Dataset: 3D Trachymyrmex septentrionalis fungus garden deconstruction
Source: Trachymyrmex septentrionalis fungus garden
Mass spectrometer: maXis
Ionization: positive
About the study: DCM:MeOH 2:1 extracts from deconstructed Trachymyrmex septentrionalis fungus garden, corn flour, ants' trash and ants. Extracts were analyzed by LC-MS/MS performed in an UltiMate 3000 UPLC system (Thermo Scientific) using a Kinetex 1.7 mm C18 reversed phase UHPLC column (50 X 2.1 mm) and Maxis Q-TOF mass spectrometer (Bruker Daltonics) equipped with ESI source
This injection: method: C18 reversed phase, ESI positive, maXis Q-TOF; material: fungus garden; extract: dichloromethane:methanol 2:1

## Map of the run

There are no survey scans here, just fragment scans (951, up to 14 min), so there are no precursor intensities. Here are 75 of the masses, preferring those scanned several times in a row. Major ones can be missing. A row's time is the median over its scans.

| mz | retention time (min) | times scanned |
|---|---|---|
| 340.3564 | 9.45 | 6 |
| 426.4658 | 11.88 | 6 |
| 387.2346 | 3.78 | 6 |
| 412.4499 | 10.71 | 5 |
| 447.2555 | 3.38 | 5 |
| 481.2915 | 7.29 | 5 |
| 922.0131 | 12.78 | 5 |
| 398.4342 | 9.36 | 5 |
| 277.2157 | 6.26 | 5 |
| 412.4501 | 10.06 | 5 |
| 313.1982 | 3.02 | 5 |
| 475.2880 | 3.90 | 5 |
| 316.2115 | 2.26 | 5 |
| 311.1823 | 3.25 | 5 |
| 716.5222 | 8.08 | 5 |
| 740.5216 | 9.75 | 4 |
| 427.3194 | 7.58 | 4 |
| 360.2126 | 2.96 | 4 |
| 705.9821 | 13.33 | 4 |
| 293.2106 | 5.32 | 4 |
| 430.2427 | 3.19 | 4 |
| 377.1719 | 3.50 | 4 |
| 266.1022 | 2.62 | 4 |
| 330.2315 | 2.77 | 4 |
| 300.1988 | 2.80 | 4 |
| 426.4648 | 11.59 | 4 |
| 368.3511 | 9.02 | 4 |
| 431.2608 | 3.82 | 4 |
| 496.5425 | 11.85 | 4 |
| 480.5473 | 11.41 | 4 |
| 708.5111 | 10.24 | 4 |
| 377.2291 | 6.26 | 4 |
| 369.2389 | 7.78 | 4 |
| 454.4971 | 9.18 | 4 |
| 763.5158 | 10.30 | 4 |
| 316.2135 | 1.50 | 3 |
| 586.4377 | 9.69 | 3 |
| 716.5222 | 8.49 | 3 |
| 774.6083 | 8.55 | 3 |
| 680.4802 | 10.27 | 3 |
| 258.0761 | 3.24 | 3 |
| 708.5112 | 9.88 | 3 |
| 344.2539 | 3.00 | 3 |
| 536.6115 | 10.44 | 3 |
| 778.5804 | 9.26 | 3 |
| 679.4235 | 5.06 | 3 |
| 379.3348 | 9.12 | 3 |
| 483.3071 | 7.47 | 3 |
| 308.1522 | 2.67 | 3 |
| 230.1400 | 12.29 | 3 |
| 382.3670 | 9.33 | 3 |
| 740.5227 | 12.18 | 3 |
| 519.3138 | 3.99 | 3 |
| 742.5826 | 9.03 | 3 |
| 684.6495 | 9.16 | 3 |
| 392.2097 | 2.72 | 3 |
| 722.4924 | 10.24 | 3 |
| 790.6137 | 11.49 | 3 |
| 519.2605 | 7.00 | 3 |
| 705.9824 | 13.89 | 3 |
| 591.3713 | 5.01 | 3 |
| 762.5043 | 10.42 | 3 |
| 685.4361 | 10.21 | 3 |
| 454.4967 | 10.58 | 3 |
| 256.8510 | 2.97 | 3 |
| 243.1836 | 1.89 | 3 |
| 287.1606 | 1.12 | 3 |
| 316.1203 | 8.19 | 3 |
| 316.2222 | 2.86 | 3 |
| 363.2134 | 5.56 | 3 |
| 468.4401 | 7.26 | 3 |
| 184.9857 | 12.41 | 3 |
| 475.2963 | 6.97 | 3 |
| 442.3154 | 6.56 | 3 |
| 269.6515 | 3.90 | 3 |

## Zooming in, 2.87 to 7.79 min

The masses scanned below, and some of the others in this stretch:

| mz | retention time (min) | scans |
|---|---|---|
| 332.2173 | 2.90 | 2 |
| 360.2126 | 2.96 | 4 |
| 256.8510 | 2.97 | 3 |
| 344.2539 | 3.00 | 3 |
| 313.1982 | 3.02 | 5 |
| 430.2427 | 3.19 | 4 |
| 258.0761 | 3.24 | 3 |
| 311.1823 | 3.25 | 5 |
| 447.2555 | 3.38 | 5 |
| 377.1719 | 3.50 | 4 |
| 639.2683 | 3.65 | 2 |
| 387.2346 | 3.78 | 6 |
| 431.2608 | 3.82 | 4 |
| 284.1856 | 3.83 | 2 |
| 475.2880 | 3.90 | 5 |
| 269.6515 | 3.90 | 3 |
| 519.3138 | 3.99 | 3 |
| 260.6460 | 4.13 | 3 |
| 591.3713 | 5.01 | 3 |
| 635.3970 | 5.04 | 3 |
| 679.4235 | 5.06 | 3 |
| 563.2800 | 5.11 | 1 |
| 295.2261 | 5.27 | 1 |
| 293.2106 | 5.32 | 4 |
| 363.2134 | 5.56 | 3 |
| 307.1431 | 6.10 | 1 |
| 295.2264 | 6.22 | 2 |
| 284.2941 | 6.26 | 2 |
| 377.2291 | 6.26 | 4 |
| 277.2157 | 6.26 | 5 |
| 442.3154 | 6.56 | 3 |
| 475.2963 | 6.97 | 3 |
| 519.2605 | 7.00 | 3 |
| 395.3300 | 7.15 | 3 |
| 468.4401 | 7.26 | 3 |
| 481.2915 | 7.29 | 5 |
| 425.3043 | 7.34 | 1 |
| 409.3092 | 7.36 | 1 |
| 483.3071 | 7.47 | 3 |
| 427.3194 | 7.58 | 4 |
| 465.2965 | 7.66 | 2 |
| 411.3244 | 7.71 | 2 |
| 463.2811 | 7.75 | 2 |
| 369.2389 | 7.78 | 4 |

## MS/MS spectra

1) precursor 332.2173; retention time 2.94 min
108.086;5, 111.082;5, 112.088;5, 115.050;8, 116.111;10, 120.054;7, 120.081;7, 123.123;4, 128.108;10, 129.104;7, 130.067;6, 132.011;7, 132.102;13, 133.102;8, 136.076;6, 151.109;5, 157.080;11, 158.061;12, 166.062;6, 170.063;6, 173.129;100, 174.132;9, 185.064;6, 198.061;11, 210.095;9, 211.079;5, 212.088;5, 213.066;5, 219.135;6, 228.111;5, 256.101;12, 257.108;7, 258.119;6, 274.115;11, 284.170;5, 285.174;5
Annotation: Composition C15H30N3O5+; not identified further. Estimated probability 0.98.
Chance of each structure for C15H29N3O5 [M+H]+:
Ser-Leu-Leu, CC(C)CC(NC(=O)C(CC(C)C)NC(=O)C(N)CO)C(=O)O, p=0.15
Thr-Val-Leu, CC(C)CC(NC(=O)C(NC(=O)C(N)C(C)O)C(C)C)C(=O)O, p=0.10
Ser-Ile-Ile, CCC(C)C(NC(=O)C(NC(=O)C(N)CO)C(C)CC)C(=O)O, p=0.08
Ser-Leu-Ile, CCC(C)C(NC(=O)C(CC(C)C)NC(=O)C(N)CO)C(=O)O, p=0.05
Ser-Ile-Leu, CCC(C)C(NC(=O)C(N)CO)C(=O)NC(CC(C)C)C(=O)O, p=0.04
not listed, p=0.58
Peak assignments:
m/z 112.088 C5H10N3+
m/z 115.050 C4H7N2O2+
m/z 120.081 C8H10N+
m/z 128.108 C7H14NO+
m/z 129.104 C6H13N2O+
m/z 132.102 C6H14NO2+
m/z 133.102 C10H13+
m/z 136.076 C8H10NO+
m/z 151.109 C5H15N2O3+
m/z 158.061 C10H8NO+
m/z 166.062 C7H8N3O2+
m/z 173.129 C8H17N2O2+
m/z 219.135 C9H19N2O4+

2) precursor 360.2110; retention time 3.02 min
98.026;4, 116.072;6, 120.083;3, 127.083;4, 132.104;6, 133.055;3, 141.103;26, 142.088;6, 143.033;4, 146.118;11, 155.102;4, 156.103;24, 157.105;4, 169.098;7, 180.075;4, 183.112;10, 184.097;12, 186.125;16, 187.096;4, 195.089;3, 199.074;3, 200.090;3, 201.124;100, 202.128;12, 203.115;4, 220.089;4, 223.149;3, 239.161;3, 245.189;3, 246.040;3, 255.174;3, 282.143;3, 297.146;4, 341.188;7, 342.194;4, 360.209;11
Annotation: Ion formula probably C16H30N3O6+. This scan alone may not settle the call. Estimated probability 0.78.
Peak assignments:
m/z 116.072 C5H10NO2+
m/z 141.103 C7H13N2O+
m/z 146.118 C7H16NO2+
m/z 156.103 C8H14NO2+
m/z 169.098 C8H13N2O2+
m/z 183.112 C9H15N2O2+
m/z 184.097 C9H14NO3+
m/z 201.124 C9H17N2O3+

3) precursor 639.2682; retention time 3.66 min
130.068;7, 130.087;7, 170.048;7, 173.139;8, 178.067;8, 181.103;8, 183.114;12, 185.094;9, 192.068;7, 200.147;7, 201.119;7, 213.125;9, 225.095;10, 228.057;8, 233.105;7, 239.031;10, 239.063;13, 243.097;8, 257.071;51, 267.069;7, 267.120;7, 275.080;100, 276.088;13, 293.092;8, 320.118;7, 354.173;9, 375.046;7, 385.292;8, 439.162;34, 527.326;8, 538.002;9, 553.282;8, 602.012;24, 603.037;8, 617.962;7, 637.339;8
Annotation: Best formula C35H37F3N2O6 as [M+H]+; not identified further.
Peak assignments:
m/z 130.068 C6H9FNO+
m/z 130.087 C6H12NO2+
m/z 192.068 C7H11FNO4+
m/z 225.095 C9H15F2O4+
m/z 243.097 C8H14F3N2O3+
m/z 275.080 C15H10F3N2+

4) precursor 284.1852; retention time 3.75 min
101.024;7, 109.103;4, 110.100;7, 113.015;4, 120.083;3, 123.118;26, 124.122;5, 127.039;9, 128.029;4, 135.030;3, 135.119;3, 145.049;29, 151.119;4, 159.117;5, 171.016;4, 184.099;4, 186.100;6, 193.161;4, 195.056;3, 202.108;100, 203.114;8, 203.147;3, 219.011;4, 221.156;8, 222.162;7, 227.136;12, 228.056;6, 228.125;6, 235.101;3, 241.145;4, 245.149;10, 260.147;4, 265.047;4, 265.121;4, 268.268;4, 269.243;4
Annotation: Composition C15H26NO4+; not identified further. Estimated probability 0.94.
Peak assignments:
m/z 101.024 C4H5O3+
m/z 123.118 C9H15+
m/z 127.039 C6H7O3+
m/z 145.049 C6H9O4+
m/z 159.117 C12H15+
m/z 202.108 C9H16NO4+
m/z 221.156 C14H21O2+
m/z 228.125 C11H18NO4+

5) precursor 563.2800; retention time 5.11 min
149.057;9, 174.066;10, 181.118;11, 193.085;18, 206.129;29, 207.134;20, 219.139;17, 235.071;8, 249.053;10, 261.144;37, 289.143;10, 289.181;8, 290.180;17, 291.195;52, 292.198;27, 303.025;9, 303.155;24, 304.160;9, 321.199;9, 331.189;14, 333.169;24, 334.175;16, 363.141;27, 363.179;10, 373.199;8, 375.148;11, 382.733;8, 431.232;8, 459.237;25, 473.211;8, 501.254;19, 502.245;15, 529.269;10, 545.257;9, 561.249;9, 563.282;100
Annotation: No confident formula. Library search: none.

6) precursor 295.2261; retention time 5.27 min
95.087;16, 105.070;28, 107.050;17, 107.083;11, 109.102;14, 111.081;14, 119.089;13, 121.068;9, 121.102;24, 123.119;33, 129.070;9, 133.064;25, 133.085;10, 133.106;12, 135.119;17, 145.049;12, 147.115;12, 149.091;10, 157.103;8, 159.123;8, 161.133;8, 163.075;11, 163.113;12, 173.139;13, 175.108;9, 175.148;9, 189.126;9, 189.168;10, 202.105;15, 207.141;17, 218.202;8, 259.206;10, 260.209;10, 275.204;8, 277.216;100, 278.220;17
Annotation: Composition C18H31O3+; not identified further. Estimated probability 1.00.
Peak assignments:
m/z 105.070 C8H9+
m/z 107.050 C7H7O+
m/z 109.102 C8H13+
m/z 111.081 C7H11O+
m/z 121.102 C9H13+
m/z 129.070 C10H9+
m/z 133.064 C9H9O+
m/z 161.133 C12H17+
m/z 163.113 C11H15O+
m/z 175.148 C13H19+
m/z 259.206 C18H27O+
m/z 277.216 C18H29O2+

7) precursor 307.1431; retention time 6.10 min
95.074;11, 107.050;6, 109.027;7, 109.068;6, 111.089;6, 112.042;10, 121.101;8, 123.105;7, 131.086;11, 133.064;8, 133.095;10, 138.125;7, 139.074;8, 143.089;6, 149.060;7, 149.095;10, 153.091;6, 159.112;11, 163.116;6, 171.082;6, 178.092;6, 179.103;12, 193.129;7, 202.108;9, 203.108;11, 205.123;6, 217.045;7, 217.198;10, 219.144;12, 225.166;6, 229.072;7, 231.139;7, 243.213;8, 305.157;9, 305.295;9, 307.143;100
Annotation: Ion formula probably C15H25NaO3P+. This ion alone may not settle the call.

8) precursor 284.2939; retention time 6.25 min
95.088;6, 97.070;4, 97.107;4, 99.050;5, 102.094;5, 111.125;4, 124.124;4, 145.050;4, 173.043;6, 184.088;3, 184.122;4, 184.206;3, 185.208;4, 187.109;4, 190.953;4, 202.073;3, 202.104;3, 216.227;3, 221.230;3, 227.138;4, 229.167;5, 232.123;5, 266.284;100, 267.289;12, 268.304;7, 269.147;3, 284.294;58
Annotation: Likely formula C18H37NO ([M+H]+, ion C18H38NO+). Estimated probability 0.93.
Peak assignments:
m/z 266.284 C18H36N+
m/z 284.294 C18H38NO+ (precursor)

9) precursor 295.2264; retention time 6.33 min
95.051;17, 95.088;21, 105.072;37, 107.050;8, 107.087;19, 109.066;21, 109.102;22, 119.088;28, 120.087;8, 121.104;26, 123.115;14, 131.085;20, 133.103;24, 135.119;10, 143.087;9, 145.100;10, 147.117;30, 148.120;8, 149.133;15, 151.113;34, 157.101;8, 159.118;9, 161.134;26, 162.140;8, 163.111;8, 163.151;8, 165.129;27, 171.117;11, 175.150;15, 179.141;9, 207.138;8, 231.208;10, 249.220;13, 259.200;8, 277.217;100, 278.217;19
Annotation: Composition C18H31O3+; not identified further. Estimated probability 1.00.
Peak assignments:
m/z 107.050 C7H7O+
m/z 109.066 C7H9O+
m/z 109.102 C8H13+
m/z 131.085 C10H11+
m/z 143.087 C11H11+
m/z 147.117 C11H15+
m/z 149.133 C11H17+
m/z 151.113 C10H15O+
m/z 157.101 C12H13+
m/z 159.118 C12H15+
m/z 161.134 C12H17+
m/z 165.129 C11H17O+
m/z 175.150 C13H19+
m/z 207.138 C13H19O2+
m/z 277.217 C18H29O2+

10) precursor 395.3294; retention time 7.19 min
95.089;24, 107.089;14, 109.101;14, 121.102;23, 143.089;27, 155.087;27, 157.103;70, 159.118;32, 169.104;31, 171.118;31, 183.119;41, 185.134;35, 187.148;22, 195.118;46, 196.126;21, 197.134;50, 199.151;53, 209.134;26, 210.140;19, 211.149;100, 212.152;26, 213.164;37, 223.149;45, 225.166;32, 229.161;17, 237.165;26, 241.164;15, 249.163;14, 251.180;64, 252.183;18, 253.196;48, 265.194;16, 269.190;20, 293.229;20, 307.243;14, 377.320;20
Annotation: Composition C28H43O+; not identified further. Estimated probability 1.00. Class: Steroids and steroid derivatives.
Chance of each structure:
Cerevisterol, CC(C)C(C)C=CC(C)C1CCC2C3=CC(O)C4(O)CC(O)CCC4(C)C3CCC21C as [M+H-2H2O]+, p=0.16
ergosta-5,7,22,24(28)-tetraen-3beta-ol, C=C(C=CC(C)C1CCC2C3=CC=C4CC(O)CCC4(C)C3CCC21C)C(C)C as [M+H]+, p=0.14
2beta,3beta,12alpha-trihydroxyergosta-7,22-diene, CC(C)C(C)C=CC(C)C1CCC2C3=CCC4CC(O)C(O)CC4(C)C3CC(O)C21C as [M+H-2H2O]+, p=0.06
not listed, p=0.64
Peak assignments:
m/z 109.101 C8H13+
m/z 121.102 C9H13+
m/z 155.087 C12H11+
m/z 159.118 C12H15+
m/z 171.118 C13H15+
m/z 185.134 C14H17+
m/z 187.148 C14H19+
m/z 195.118 C15H15+
m/z 196.126 C15H16+•
m/z 197.134 C15H17+
m/z 209.134 C16H17+
m/z 210.140 C16H18+•
m/z 211.149 C16H19+
m/z 213.164 C16H21+
m/z 223.149 C17H19+
m/z 225.166 C17H21+
m/z 229.161 C16H21O+
m/z 237.165 C18H21+
m/z 251.180 C19H23+
m/z 253.196 C19H25+
m/z 269.190 C19H25O+
m/z 293.229 C22H29+
m/z 307.243 C23H31+
m/z 377.320 C28H41+

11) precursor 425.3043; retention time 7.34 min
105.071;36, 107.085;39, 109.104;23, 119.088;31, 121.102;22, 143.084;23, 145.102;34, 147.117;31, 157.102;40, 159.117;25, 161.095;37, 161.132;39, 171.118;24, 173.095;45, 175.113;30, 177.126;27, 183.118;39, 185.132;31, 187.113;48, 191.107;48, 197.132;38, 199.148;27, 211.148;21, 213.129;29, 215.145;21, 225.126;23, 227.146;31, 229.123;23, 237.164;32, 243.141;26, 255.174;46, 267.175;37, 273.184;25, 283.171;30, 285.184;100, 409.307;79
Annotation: Composition C28H41O3+; not identified further. Estimated probability 0.97. Class: Steroids and steroid derivatives.
Peak assignments:
m/z 105.071 C8H9+
m/z 107.085 C8H11+
m/z 121.102 C9H13+
m/z 145.102 C11H13+
m/z 147.117 C11H15+
m/z 157.102 C12H13+
m/z 159.117 C12H15+
m/z 171.118 C13H15+
m/z 175.113 C12H15O+
m/z 183.118 C14H15+
m/z 185.132 C14H17+
m/z 187.113 C13H15O+
m/z 191.107 C12H15O2+
m/z 199.148 C15H19+
m/z 211.148 C16H19+
m/z 213.129 C15H17O+
m/z 215.145 C15H19O+
m/z 229.123 C15H17O2+
m/z 237.164 C18H21+
m/z 243.141 C16H19O2+
m/z 255.174 C18H23O+
m/z 267.175 C19H23O+
m/z 273.184 C18H25O2+
m/z 283.171 C19H23O2+
m/z 285.184 C19H25O2+

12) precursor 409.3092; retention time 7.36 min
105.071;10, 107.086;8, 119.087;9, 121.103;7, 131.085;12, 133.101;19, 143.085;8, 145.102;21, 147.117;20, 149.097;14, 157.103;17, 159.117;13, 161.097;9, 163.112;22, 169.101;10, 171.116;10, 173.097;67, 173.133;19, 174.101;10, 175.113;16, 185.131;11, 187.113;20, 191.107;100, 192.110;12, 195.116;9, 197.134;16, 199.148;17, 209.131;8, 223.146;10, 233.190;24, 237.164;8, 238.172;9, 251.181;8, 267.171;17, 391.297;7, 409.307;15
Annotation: Ion formula probably C28H41O2+. Estimated probability 0.79.
Peak assignments:
m/z 107.086 C8H11+
m/z 119.087 C9H11+
m/z 131.085 C10H11+
m/z 133.101 C10H13+
m/z 145.102 C11H13+
m/z 147.117 C11H15+
m/z 149.097 C10H13O+
m/z 157.103 C12H13+
m/z 159.117 C12H15+
m/z 161.097 C11H13O+
m/z 163.112 C11H15O+
m/z 169.101 C13H13+
m/z 171.116 C13H15+
m/z 173.097 C12H13O+
m/z 173.133 C13H17+
m/z 175.113 C12H15O+
m/z 187.113 C13H15O+
m/z 191.107 C12H15O2+
m/z 197.134 C15H17+
m/z 199.148 C15H19+
m/z 233.190 C16H25O+
m/z 237.164 C18H21+
m/z 251.181 C19H23+
m/z 409.307 C28H41O2+ (precursor)

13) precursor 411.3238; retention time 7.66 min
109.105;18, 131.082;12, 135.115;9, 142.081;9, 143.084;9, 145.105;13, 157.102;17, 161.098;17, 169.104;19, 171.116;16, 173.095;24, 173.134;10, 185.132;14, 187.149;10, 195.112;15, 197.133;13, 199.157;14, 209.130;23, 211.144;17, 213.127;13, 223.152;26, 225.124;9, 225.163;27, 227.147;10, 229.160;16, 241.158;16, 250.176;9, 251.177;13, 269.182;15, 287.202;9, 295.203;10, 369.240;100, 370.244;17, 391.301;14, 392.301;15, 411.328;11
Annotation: Ion formula probably C28H43O2+. Much of the strong signal is not assigned to this ion.

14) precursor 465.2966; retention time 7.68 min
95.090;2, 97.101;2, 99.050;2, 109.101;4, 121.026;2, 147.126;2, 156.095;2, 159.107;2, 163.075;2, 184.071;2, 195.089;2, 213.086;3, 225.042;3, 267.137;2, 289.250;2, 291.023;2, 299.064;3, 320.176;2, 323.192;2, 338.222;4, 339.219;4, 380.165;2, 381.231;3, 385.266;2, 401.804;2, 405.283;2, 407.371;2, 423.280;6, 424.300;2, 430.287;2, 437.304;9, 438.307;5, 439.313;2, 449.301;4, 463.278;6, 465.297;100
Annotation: Composition C28H42NaO4+; not identified further. This ion alone may not settle the call.

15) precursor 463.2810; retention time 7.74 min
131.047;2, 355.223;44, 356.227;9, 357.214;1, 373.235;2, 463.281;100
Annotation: Ion formula probably C28H40NaO4+. This scan alone may not settle the call.

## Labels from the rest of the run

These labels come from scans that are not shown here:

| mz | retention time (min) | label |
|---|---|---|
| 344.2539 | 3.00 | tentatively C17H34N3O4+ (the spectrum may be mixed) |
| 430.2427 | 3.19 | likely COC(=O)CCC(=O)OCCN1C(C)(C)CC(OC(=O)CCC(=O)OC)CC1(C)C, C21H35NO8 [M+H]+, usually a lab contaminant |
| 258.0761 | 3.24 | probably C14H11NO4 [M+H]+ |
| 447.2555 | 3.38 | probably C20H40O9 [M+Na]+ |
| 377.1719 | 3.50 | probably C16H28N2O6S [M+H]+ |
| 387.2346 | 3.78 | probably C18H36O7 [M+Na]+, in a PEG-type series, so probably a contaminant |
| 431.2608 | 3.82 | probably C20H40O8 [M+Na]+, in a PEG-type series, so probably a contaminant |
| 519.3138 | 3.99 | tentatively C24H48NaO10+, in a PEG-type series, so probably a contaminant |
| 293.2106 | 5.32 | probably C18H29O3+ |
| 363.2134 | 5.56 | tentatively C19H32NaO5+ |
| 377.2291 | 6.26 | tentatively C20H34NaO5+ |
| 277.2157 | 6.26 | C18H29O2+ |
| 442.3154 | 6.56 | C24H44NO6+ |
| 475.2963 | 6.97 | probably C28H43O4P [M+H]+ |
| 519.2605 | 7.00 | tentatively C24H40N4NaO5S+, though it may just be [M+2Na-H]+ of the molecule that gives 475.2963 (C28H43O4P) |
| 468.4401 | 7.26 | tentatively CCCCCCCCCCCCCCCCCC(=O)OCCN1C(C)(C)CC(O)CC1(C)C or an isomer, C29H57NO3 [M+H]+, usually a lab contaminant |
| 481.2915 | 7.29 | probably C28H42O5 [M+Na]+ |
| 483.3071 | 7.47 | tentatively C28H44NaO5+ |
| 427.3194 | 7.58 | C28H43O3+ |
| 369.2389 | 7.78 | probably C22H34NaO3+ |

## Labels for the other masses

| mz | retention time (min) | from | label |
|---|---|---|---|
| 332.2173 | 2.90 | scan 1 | C15H30N3O5+ |
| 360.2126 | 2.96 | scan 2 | tentatively C16H30N3O6+ |
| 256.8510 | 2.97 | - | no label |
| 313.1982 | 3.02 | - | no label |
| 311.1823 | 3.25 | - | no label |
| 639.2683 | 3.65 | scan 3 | probably C35H37F3N2O6 [M+H]+ |
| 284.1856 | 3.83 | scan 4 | C15H26NO4+ |
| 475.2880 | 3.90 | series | likely an ethoxylated polymer, in a series with steps of C2H4O |
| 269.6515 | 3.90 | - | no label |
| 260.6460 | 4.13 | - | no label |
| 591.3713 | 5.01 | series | likely an ethoxylated polymer, in a series with steps of C2H4O |
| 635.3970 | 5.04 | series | likely an ethoxylated polymer, in a series with steps of C2H4O |
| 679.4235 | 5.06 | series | likely an ethoxylated polymer, in a series with steps of C2H4O |
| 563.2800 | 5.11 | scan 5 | no label |
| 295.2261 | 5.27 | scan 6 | C18H31O3+ |
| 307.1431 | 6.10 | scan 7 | tentatively C15H25NaO3P+ |
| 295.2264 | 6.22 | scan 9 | C18H31O3+ |
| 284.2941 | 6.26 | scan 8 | probably C18H37NO [M+H]+ |
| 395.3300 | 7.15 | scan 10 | C28H43O+ |
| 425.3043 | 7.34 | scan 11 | C28H41O3+ |
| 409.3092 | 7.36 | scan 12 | tentatively C28H41O2+ |
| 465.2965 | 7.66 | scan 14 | probably C28H42NaO4+ |
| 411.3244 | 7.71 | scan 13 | tentatively C28H43O2+ (the spectrum may be mixed) |
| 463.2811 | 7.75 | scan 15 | tentatively C28H40NaO4+ |